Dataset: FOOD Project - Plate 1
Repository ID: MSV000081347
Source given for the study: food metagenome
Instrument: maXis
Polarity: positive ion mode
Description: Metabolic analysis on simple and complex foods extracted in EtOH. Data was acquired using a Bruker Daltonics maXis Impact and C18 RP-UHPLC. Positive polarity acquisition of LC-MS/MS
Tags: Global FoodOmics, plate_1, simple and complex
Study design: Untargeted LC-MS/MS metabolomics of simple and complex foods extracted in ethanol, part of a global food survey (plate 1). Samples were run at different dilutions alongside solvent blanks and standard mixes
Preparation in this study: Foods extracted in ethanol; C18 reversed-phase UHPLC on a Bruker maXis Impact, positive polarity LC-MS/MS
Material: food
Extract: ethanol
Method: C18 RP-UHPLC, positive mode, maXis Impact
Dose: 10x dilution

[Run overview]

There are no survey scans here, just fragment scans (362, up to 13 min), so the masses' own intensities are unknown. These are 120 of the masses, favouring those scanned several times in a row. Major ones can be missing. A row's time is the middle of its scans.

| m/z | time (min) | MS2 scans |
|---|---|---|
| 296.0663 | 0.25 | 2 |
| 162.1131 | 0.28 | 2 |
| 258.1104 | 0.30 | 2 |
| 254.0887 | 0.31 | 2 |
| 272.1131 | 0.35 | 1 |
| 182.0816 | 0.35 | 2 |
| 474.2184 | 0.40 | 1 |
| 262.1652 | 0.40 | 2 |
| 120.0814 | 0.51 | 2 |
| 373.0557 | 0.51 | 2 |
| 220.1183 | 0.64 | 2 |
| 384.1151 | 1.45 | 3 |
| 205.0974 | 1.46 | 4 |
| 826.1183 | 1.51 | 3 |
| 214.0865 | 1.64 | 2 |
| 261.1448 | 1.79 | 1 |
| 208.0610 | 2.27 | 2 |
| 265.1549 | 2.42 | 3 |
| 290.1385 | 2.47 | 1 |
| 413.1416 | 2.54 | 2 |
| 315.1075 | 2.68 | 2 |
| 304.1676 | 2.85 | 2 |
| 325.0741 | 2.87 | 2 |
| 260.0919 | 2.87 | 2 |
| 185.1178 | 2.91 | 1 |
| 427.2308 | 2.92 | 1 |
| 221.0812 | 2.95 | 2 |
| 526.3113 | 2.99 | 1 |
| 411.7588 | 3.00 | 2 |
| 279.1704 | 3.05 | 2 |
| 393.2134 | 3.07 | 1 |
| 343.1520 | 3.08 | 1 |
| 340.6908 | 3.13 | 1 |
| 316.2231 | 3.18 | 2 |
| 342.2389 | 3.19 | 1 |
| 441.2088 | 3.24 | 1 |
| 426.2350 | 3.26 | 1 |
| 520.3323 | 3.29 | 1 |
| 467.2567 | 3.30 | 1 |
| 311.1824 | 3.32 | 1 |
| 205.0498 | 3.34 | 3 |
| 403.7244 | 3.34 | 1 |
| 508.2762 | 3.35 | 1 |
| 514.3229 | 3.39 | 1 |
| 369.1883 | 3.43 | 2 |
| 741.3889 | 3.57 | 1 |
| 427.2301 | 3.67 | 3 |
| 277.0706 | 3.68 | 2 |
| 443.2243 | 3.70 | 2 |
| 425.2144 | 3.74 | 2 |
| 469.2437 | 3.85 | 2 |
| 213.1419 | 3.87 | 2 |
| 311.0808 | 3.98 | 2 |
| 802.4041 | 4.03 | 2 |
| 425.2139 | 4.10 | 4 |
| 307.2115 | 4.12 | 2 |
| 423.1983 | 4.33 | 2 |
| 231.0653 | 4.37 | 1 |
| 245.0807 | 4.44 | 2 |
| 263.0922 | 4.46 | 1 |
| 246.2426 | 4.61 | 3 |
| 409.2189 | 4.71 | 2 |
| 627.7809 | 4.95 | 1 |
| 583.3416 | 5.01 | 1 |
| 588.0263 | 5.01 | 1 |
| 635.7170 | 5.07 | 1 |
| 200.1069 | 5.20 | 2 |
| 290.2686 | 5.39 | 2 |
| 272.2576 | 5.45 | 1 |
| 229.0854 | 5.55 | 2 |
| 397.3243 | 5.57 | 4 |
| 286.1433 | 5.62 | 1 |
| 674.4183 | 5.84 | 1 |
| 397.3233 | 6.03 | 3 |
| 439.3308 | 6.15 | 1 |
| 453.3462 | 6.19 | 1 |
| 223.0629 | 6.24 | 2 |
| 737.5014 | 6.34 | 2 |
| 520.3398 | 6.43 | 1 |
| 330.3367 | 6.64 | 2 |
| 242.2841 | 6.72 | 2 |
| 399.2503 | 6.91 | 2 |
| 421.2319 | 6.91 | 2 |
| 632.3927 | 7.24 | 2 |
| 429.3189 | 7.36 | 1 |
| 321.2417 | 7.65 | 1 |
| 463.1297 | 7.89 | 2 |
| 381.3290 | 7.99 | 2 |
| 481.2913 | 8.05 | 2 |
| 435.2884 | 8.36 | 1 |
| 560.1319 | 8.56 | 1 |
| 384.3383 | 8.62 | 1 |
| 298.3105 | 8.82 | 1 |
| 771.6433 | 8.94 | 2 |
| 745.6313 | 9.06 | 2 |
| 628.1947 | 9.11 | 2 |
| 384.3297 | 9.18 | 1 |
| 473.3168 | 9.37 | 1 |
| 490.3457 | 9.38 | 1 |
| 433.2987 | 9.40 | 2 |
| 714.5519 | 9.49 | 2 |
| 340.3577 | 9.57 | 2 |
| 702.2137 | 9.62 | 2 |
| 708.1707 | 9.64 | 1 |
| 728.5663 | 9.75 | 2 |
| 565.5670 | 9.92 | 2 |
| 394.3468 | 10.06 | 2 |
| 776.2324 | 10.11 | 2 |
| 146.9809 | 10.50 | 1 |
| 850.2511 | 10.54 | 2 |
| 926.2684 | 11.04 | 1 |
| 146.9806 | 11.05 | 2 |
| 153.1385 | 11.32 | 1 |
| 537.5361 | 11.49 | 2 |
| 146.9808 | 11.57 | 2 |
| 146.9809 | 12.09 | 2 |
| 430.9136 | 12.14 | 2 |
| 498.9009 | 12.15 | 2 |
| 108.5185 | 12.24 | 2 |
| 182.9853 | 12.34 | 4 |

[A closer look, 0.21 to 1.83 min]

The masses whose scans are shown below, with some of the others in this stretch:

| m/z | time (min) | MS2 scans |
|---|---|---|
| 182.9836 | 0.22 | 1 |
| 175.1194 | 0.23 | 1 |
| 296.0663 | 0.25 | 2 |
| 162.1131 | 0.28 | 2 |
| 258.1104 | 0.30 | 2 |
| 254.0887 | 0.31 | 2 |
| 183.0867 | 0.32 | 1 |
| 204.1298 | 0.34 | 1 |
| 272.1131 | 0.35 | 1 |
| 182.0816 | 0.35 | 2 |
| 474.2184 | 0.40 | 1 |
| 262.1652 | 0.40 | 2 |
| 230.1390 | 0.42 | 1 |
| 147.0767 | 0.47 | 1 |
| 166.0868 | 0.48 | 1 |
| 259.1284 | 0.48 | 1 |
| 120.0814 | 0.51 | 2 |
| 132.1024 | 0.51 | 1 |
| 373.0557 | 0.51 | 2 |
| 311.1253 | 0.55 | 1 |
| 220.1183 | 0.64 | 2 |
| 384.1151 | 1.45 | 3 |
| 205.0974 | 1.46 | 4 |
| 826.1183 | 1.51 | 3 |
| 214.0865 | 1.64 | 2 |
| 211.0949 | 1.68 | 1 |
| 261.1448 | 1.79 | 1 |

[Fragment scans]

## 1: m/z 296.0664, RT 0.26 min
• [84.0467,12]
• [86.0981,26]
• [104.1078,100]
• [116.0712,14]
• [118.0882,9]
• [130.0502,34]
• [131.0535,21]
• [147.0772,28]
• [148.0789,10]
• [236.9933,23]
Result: [M+K]+ of C8H20NO6P; best candidate, uncertain: Glycero-3-phosphocholine, C[N+](C)(C)CCOP(=O)([O-])OCC(O)CO. Another ion of the same compound would help confirm this.
Peaks:
  236.9933 C5H11KO6P+
  130.0502 C5H8NO3+
  116.0712 C5H10NO2+
  104.1078 C5H14NO+

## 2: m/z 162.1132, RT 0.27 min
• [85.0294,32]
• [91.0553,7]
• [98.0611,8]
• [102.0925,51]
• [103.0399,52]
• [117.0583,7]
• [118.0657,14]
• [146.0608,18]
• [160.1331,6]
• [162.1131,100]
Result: The ion is C7H16NO3+.
Peaks:
  162.1131 C7H16NO3+ (precursor)
  103.0399 C4H7O3+
  102.0925 C5H12NO+
  98.0611 C5H8NO+
  91.0553 C7H7+
  85.0294 C4H5O2+

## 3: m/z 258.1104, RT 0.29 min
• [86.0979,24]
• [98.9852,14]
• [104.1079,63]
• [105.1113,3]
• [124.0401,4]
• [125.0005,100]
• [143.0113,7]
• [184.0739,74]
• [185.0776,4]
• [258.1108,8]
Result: Comes out with scan 1, and together they fit one molecule, C8H20NO6P, as [M+K]+ there and [M+H]+ here. Glycero-3-phosphocholine, C8H20NO6P, [M+H]+, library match (level 2). SMILES C[N+](C)(C)CCOP(=O)([O-])OCC(O)CO Alternative with the same formula: LPE O-3:0 (CCCOCC(O)COP(=O)(O)OCCN).
Peaks:
  258.1108 C8H21NO6P+ (precursor)
  184.0739 C5H15NO4P+
  125.0005 C2H6O4P+
  104.1079 C5H14NO+
  98.9852 H4O4P+
  86.0979 C5H12N+

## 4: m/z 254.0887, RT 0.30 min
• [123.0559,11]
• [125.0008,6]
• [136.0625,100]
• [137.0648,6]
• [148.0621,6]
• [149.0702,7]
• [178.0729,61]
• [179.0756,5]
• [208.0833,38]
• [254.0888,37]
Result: The ion is C9H12N5O4+. Likely class: Imidazopyrimidines.
Peaks:
  254.0888 C9H12N5O4+ (precursor)
  208.0833 C8H10N5O2+
  178.0729 C7H8N5O+
  136.0625 C5H6N5+
  123.0559 C6H7N2O+

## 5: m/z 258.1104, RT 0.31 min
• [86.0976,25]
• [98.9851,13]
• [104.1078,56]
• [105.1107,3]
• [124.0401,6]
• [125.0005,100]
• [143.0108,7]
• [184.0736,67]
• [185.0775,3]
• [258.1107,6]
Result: Elutes with scan 1, and the two masses fit one molecule, C8H20NO6P, as [M+K]+ there and [M+H]+ here. C8H20NO6P, seen as [M+H]+. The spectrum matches Glycero-3-phosphocholine, C[N+](C)(C)CCOP(=O)([O-])OCC(O)CO (MSI level 2). The isomer LPE O-3:0 (CCCOCC(O)COP(=O)(O)OCCN) fits about as well.
Peaks:
  258.1107 C8H21NO6P+ (precursor)
  184.0736 C5H15NO4P+
  125.0005 C2H6O4P+
  104.1078 C5H14NO+
  98.9851 H4O4P+
  86.0976 C5H12N+

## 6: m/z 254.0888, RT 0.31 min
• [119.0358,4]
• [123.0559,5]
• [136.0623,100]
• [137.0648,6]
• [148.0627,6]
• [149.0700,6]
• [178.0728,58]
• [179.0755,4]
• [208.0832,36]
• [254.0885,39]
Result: The ion is C9H12N5O4+. Likely class: Imidazopyrimidines.
Peaks:
  254.0885 C9H12N5O4+ (precursor)
  208.0832 C8H10N5O2+
  178.0728 C7H8N5O+
  148.0627 C6H6N5+
  136.0623 C5H6N5+
  123.0559 C6H7N2O+
  119.0358 C5H3N4+

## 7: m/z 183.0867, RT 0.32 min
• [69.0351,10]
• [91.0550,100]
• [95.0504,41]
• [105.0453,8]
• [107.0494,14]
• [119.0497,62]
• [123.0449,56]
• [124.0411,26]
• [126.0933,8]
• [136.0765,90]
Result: The ion is C6H15O6+. Much of the strong signal is not assigned to this ion.

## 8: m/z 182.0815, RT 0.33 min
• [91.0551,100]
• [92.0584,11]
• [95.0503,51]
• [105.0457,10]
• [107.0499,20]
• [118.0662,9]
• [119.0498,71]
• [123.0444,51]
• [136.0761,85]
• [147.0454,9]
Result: Tyrosine, C9H11NO3, [M+H]+, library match (level 2). SMILES NC(Cc1ccc(O)cc1)C(=O)O. Compound class: Organic acids and derivatives / Carboxylic acids and derivatives.
Peaks:
  147.0454 C9H7O2+
  136.0761 C8H10NO+ tyrosine immonium
  123.0444 C7H7O2+
  119.0498 C8H7O+
  118.0662 C8H8N+
  107.0499 C7H7O+ hydroxybenzyl
  95.0503 C6H7O+
  91.0551 C7H7+ benzyl/tropylium

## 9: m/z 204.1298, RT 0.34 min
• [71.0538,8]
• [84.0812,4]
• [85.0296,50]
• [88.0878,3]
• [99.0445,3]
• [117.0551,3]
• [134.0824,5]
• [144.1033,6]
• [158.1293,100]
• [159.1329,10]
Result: No confident formula. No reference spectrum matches.

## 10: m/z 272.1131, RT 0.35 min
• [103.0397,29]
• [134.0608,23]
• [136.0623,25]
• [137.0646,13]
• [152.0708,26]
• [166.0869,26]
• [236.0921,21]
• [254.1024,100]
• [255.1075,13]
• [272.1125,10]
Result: C12H18NO6+; most likely C12H17NO6 as [M+H]+. No structure assigned.
Peaks:
  272.1125 C12H18NO6+ (precursor)
  254.1024 C12H16NO5+
  236.0921 C12H14NO4+
  166.0869 C9H12NO2+
  152.0708 C8H10NO2+
  134.0608 C8H8NO+
  103.0397 C4H7O3+

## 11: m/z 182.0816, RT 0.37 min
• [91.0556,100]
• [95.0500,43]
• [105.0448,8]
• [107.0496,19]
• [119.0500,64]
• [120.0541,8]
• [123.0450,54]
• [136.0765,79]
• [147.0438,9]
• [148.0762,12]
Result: Neutral formula C9H11NO3 ([M+H]+); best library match Tyrosine, SMILES Oc1ccc(CC(N)C(=O)O)cc1.
Peaks:
  147.0438 C9H7O2+
  136.0765 C8H10NO+ tyrosine immonium
  123.0450 C7H7O2+
  119.0500 C8H7O+
  107.0496 C7H7O+ hydroxybenzyl
  95.0500 C6H7O+
  91.0556 C7H7+ benzyl/tropylium

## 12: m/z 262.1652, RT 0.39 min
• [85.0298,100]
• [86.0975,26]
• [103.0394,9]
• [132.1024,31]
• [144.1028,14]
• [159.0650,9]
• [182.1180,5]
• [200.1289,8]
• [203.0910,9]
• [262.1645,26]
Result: Lipid: CAR 5:0;O (C12H23NO5, [M+H]+).
Peaks:
  262.1645 C12H24NO5+ (precursor)
  203.0910 C9H15O5+
  200.1289 C10H18NO3+
  182.1180 C10H16NO2+
  159.0650 C7H11O4+
  144.1028 C7H14NO2+
  132.1024 C6H14NO2+
  103.0394 C4H7O3+
  86.0975 C5H12N+
  85.0298 C4H5O2+

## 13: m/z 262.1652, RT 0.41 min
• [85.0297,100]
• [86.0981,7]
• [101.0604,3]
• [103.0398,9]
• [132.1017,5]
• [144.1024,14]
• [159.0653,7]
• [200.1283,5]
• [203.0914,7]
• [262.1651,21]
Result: acylcarnitine; CAR 5:0;O; C12H23NO5; [M+H]+. The places of the oxygens and of any double bond are not determined.
Peaks:
  262.1651 C12H24NO5+ (precursor)
  203.0914 C9H15O5+
  200.1283 C10H18NO3+
  159.0653 C7H11O4+
  144.1024 C7H14NO2+
  132.1017 C6H14NO2+
  103.0398 C4H7O3+
  85.0297 C4H5O2+

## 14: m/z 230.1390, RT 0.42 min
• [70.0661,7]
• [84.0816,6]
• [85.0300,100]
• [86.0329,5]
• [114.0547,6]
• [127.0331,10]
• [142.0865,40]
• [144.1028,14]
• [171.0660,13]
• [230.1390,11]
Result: CAR 4:1, C11H19NO4, [M+H]+; acylcarnitine by its class-specific fragments. The chain is known only by its carbons and double bonds.
Peaks:
  230.1390 C11H20NO4+ (precursor)
  171.0660 C8H11O4+
  144.1028 C7H14NO2+
  142.0865 C7H12NO2+
  114.0547 C5H8NO2+
  84.0816 C5H10N+
  70.0661 C4H8N+

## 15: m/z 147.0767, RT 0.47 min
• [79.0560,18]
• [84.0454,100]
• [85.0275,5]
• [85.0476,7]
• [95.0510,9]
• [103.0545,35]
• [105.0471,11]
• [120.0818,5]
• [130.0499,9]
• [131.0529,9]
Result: C5H11N2O3+; most likely C5H10N2O3 as [M+H]+. No structure assigned.
Peaks:
  130.0499 C5H8NO3+
  85.0275 C4H5O2+
  84.0454 C4H6NO+
Candidates for C5H10N2O3 [M+H]+, with the chance of each:
  Glutamine, NC(=O)CCC(N)C(=O)O 0.46
  not listed 0.54

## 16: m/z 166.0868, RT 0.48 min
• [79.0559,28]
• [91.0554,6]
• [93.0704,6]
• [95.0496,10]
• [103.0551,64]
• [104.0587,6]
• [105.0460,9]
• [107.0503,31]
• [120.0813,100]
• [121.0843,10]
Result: [M+H]+, C9H11NO2, O=C(O)C(N)Cc1ccccc1, Phenylalanine [level 2].
Peaks:
  120.0813 C8H10N+ phenylalanine immonium
  107.0503 C7H7O+
  103.0551 C8H7+
  95.0496 C6H7O+
  93.0704 C7H9+
  91.0554 C7H7+ benzyl/tropylium

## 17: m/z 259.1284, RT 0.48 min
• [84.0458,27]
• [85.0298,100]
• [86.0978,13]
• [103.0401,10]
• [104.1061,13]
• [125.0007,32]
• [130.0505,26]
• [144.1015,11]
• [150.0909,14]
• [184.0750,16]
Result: Tentative composition C11H19N2O5+.
Peaks:
  150.0909 C9H12NO+
  144.1015 C7H14NO2+
  130.0505 C5H8NO3+
  104.1061 C5H14NO+
  103.0401 C4H7O3+
  86.0978 C5H12N+
  85.0298 C4H5O2+
  84.0458 C4H6NO+

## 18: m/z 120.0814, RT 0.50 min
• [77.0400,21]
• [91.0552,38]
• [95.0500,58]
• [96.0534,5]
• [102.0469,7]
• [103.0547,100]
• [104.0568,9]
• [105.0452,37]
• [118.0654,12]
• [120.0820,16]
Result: The ion is C8H10N+. May be an in-source fragment.
Peaks:
  120.0820 C8H10N+ (precursor)
  103.0547 C8H7+
  91.0552 C7H7+
  77.0400 C6H5+

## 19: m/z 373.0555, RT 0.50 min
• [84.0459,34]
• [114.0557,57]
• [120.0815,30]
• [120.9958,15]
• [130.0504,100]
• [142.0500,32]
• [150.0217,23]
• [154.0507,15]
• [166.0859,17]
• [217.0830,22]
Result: By mass alone: 142.0500 C6H8NO3+, 130.0504 C5H8NO3+, 120.0815 C8H10N+, 114.0557 C5H8NO2+, 84.0459 C4H6NO+. Commonly read as 120.0815 (phenylalanine immonium), 84.0459 (glutamate or glutamine fragment), though other structures fit. No confident formula. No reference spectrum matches.

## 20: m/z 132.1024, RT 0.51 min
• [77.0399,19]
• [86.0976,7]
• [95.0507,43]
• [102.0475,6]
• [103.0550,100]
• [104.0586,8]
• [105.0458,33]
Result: Tentative composition C6H14NO2+. Much of the strong signal is not assigned to this ion.

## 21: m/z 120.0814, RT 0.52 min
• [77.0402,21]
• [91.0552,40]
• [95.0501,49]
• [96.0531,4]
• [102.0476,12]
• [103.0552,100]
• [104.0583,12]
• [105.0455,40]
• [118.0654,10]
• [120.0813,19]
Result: The ion is C8H10N+. May be an in-source fragment.
Peaks:
  120.0813 C8H10N+ (precursor)
  103.0552 C8H7+
  91.0552 C7H7+

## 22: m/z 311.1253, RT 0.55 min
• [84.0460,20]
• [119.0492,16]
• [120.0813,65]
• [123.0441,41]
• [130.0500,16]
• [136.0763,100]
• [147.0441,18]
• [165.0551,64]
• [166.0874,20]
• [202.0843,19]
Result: Level 3: C14H18N2O6 | [M+H]+ | Glutamyltyrosine or isomer | NC(CCC(=O)NC(Cc1ccc(O)cc1)C(=O)O)C(=O)O. Belongs to Carboxylic acids and derivatives.
Peaks:
  165.0551 C9H9O3+
  147.0441 C9H7O2+
  136.0763 C8H10NO+
  130.0500 C5H8NO3+
  123.0441 C7H7O2+
  119.0492 C8H7O+

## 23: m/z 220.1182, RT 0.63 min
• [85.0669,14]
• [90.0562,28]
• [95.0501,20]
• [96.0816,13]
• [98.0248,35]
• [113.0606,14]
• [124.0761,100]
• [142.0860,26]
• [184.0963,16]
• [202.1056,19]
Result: C9H17NO5, [M+H]+: pantothenic acid or an isomer (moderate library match). C(CC(=O)O)NC(=O)C(O)C(C)(C)CO. (Organic oxygen compounds > Organooxygen compounds).
Peaks:
  184.0963 C9H14NO3+
  142.0860 C7H12NO2+
  124.0761 C7H10NO+
  113.0606 C6H9O2+
  98.0248 C4H4NO2+
  96.0816 C6H10N+
  95.0501 C6H7O+
  90.0562 C3H8NO2+

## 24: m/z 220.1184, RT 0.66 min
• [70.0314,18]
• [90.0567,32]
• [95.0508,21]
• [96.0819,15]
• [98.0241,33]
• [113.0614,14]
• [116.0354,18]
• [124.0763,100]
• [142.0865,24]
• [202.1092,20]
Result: [M+H]+ of C9H17NO5, probably pantothenic acid, CC(C)(CO)C(O)C(=O)NCCC(=O)O. Likely class: Organooxygen compounds.
Peaks:
  202.1092 C9H16NO4+
  142.0865 C7H12NO2+
  124.0763 C7H10NO+
  116.0354 C4H6NO3+
  98.0241 C4H4NO2+
  96.0819 C6H10N+
Candidates for C9H17NO5 [M+H]+, with the chance of each:
  pantothenic acid, CC(C)(CO)C(O)C(=O)NCCC(=O)O 0.75
  not listed 0.25

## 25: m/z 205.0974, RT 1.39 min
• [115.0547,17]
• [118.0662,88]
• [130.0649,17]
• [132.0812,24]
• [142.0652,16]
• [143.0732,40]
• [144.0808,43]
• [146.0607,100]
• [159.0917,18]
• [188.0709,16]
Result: C11H12N2O2, seen as [M+H]+. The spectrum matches Tryptophan, NC(Cc1c[nH]c2ccccc12)C(=O)O (MSI level 2). Isomers are not excluded. Belongs to Organoheterocyclic compounds / Indoles and derivatives.
Peaks:
  188.0709 C11H10NO2+
  159.0917 C10H11N2+ tryptophan immonium
  146.0607 C9H8NO+
  144.0808 C10H10N+
  142.0652 C10H8N+
  132.0812 C9H10N+
  130.0649 C9H8N+ indolylmethyl (quinolinium)
  118.0662 C8H8N+
  115.0547 C9H7+

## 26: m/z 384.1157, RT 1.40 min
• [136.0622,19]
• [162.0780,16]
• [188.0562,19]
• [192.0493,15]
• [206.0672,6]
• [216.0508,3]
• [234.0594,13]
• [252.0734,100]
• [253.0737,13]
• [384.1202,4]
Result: Neutral formula C14H17N5O8 ([M+H]+); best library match S-N6-succinyladenosine, SMILES O=C(O)CC(Nc1ncnc2c1ncn2C1OC(CO)C(O)C1O)C(=O)O.
Peaks:
  384.1202 C14H18N5O8+ (precursor)
  252.0734 C9H10N5O4+
  162.0780 C7H8N5+

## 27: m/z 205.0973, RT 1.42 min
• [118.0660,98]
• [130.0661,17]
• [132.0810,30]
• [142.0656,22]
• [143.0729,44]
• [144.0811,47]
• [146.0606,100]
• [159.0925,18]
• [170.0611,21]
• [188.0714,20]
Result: [M+H]+ of Tryptophan (C11H12N2O2); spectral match. NC(Cc1c[nH]c2ccccc12)C(=O)O No standard was run, so an isomer is possible. (Indoles and derivatives).
Peaks:
  188.0714 C11H10NO2+
  170.0611 C11H8NO+
  159.0925 C10H11N2+ tryptophan immonium
  146.0606 C9H8NO+
  144.0811 C10H10N+
  142.0656 C10H8N+
  132.0810 C9H10N+
  130.0661 C9H8N+ indolylmethyl (quinolinium)
  118.0660 C8H8N+

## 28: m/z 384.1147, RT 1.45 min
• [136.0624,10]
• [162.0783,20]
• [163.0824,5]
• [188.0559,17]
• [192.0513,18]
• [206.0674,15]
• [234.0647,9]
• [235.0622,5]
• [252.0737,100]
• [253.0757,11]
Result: [M+H]+, C14H17N5O8, O=C(O)CC(Nc1ncnc2c1ncn2C1OC(CO)C(O)C1O)C(=O)O, S-N6-succinyladenosine [level 2] Isomers are not excluded. Belongs to Nucleosides, nucleotides, and analogues / Purine nucleosides.
Peaks:
  252.0737 C9H10N5O4+
  162.0783 C7H8N5+
  136.0624 C5H6N5+ protonated adenine

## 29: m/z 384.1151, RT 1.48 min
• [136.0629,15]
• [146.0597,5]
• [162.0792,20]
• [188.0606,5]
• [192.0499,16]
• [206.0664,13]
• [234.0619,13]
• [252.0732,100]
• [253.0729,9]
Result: Level 2: S-N6-succinyladenosine | C14H17N5O8 | [M+H]+ | O=C(O)CC(Nc1ncnc2c1ncn2C1OC(CO)C(O)C1O)C(=O)O Regioisomers cannot be ruled out by MS2. Class: Purine nucleosides.
Peaks:
  252.0732 C9H10N5O4+
  192.0499 C6H10NO6+
  136.0629 C5H6N5+ protonated adenine

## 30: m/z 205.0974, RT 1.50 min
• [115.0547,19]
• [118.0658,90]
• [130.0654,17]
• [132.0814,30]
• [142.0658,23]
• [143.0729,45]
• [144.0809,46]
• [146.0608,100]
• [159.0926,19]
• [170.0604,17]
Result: Tryptophan, C11H12N2O2, [M+H]+, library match (level 2). SMILES NC(Cc1c[nH]c2ccccc12)C(=O)O A positional isomer or stereoisomer could give the same spectrum. (Indoles and derivatives).
Peaks:
  170.0604 C11H8NO+
  159.0926 C10H11N2+ tryptophan immonium
  146.0608 C9H8NO+
  144.0809 C10H10N+
  142.0658 C10H8N+
  132.0814 C9H10N+
  130.0654 C9H8N+ indolylmethyl (quinolinium)
  118.0658 C8H8N+
  115.0547 C9H7+

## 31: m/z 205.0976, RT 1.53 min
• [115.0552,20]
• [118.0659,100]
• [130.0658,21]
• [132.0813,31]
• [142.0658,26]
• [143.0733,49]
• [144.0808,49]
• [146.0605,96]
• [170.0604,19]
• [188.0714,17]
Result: Level 2: Tryptophan | C11H12N2O2 | [M+H]+ | NC(Cc1c[nH]c2ccccc12)C(=O)O Isomers are not excluded.
Peaks:
  188.0714 C11H10NO2+
  170.0604 C11H8NO+
  146.0605 C9H8NO+
  144.0808 C10H10N+
  142.0658 C10H8N+
  132.0813 C9H10N+
  130.0658 C9H8N+ indolylmethyl (quinolinium)
  118.0659 C8H8N+
  115.0552 C9H7+

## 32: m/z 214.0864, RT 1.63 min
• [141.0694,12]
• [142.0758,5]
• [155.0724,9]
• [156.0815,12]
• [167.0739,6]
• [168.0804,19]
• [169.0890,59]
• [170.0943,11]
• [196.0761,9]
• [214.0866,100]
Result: C13H12NO2+; most likely C13H11NO2 as [M+H]+. No structure assigned.
Peaks:
  214.0866 C13H12NO2+ (precursor)
  196.0761 C13H10NO+
  168.0804 C12H10N+
  156.0815 C11H10N+
  141.0694 C11H9+

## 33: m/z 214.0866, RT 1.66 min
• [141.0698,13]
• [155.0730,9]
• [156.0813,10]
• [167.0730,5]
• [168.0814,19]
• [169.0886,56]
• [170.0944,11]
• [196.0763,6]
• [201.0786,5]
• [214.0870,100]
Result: C13H12NO2+; most likely C13H11NO2 as [M+H]+. No structure assigned.
Peaks:
  214.0870 C13H12NO2+ (precursor)
  196.0763 C13H10NO+
  168.0814 C12H10N+
  156.0813 C11H10N+
  141.0698 C11H9+

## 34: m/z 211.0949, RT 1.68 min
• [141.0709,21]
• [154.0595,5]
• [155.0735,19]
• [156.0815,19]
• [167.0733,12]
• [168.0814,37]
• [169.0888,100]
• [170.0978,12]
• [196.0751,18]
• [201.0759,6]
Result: No confident formula. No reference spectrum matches.

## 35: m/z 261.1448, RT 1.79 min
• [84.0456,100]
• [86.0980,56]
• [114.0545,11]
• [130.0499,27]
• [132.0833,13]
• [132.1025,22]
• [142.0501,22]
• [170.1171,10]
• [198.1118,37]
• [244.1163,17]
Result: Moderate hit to gamma-Glutamylleucine, OC(=O)C(CC(C)C)NC(=O)CCC(N)C(=O)O; C11H20N2O5 as [M+H]+. The formula is firmer than the structure. Belongs to Organic acids and derivatives / Carboxylic acids and derivatives.
Peaks:
  198.1118 C10H16NO3+
  170.1171 C9H16NO2+
  142.0501 C6H8NO3+
  132.1025 C6H14NO2+
  130.0499 C5H8NO3+
  114.0545 C5H8NO2+
  86.0980 C5H12N+
  84.0456 C4H6NO+

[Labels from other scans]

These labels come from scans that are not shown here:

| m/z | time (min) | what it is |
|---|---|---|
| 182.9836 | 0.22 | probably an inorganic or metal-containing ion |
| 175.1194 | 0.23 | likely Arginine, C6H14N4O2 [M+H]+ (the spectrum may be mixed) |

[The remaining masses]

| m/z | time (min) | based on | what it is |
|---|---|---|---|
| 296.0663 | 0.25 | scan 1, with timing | probably [M+K]+ of the molecule that gives 258.1104 (putatively Glycero-3-phosphocholine or an isomer) |
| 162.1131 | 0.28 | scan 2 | C7H16NO3+ |
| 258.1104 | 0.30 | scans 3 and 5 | putatively Glycero-3-phosphocholine or an isomer, C8H20NO6P [M+H]+ |
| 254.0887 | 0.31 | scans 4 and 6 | C9H12N5O4+ |
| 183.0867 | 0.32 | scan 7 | probably C6H15O6+ (the spectrum may be mixed) |
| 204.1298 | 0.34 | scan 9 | unassigned |
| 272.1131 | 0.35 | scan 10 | probably C12H17NO6 [M+H]+ |
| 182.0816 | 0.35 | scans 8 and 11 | putatively Tyrosine, C9H11NO3 [M+H]+ |
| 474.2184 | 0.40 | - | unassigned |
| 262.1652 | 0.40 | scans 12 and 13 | CAR 5:0;O, C12H23NO5 [M+H]+ |
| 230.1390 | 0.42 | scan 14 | CAR 4:1, C11H19NO4 [M+H]+ |
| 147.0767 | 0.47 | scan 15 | probably C5H10N2O3 [M+H]+ |
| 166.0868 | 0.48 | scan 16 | putatively Phenylalanine, C9H11NO2 [M+H]+ |
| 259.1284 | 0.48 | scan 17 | tentatively C11H19N2O5+ |
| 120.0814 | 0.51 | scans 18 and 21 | C8H10N+ |
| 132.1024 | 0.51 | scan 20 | tentatively C6H14NO2+ (the spectrum may be mixed) |
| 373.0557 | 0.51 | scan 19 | unassigned |
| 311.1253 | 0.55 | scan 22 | tentatively Glutamyltyrosine or an isomer, C14H18N2O6 [M+H]+ |
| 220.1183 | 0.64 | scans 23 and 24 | likely pantothenic acid, C9H17NO5 [M+H]+ |
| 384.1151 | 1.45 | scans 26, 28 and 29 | putatively S-N6-succinyladenosine, C14H17N5O8 [M+H]+ |
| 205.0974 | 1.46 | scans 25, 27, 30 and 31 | putatively Tryptophan, C11H12N2O2 [M+H]+ |
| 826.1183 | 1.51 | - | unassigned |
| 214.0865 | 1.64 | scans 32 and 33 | probably C13H11NO2 [M+H]+ |
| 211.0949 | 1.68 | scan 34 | unassigned |
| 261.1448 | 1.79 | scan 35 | tentatively gamma-Glutamylleucine or an isomer, C11H20N2O5 [M+H]+ |

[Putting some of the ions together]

- At 0.30 min, 2 masses probably come from one molecule, putatively Glycero-3-phosphocholine or an isomer (C8H20NO6P): 258.1104 [M+H]+ and 296.0663 [M+K]+.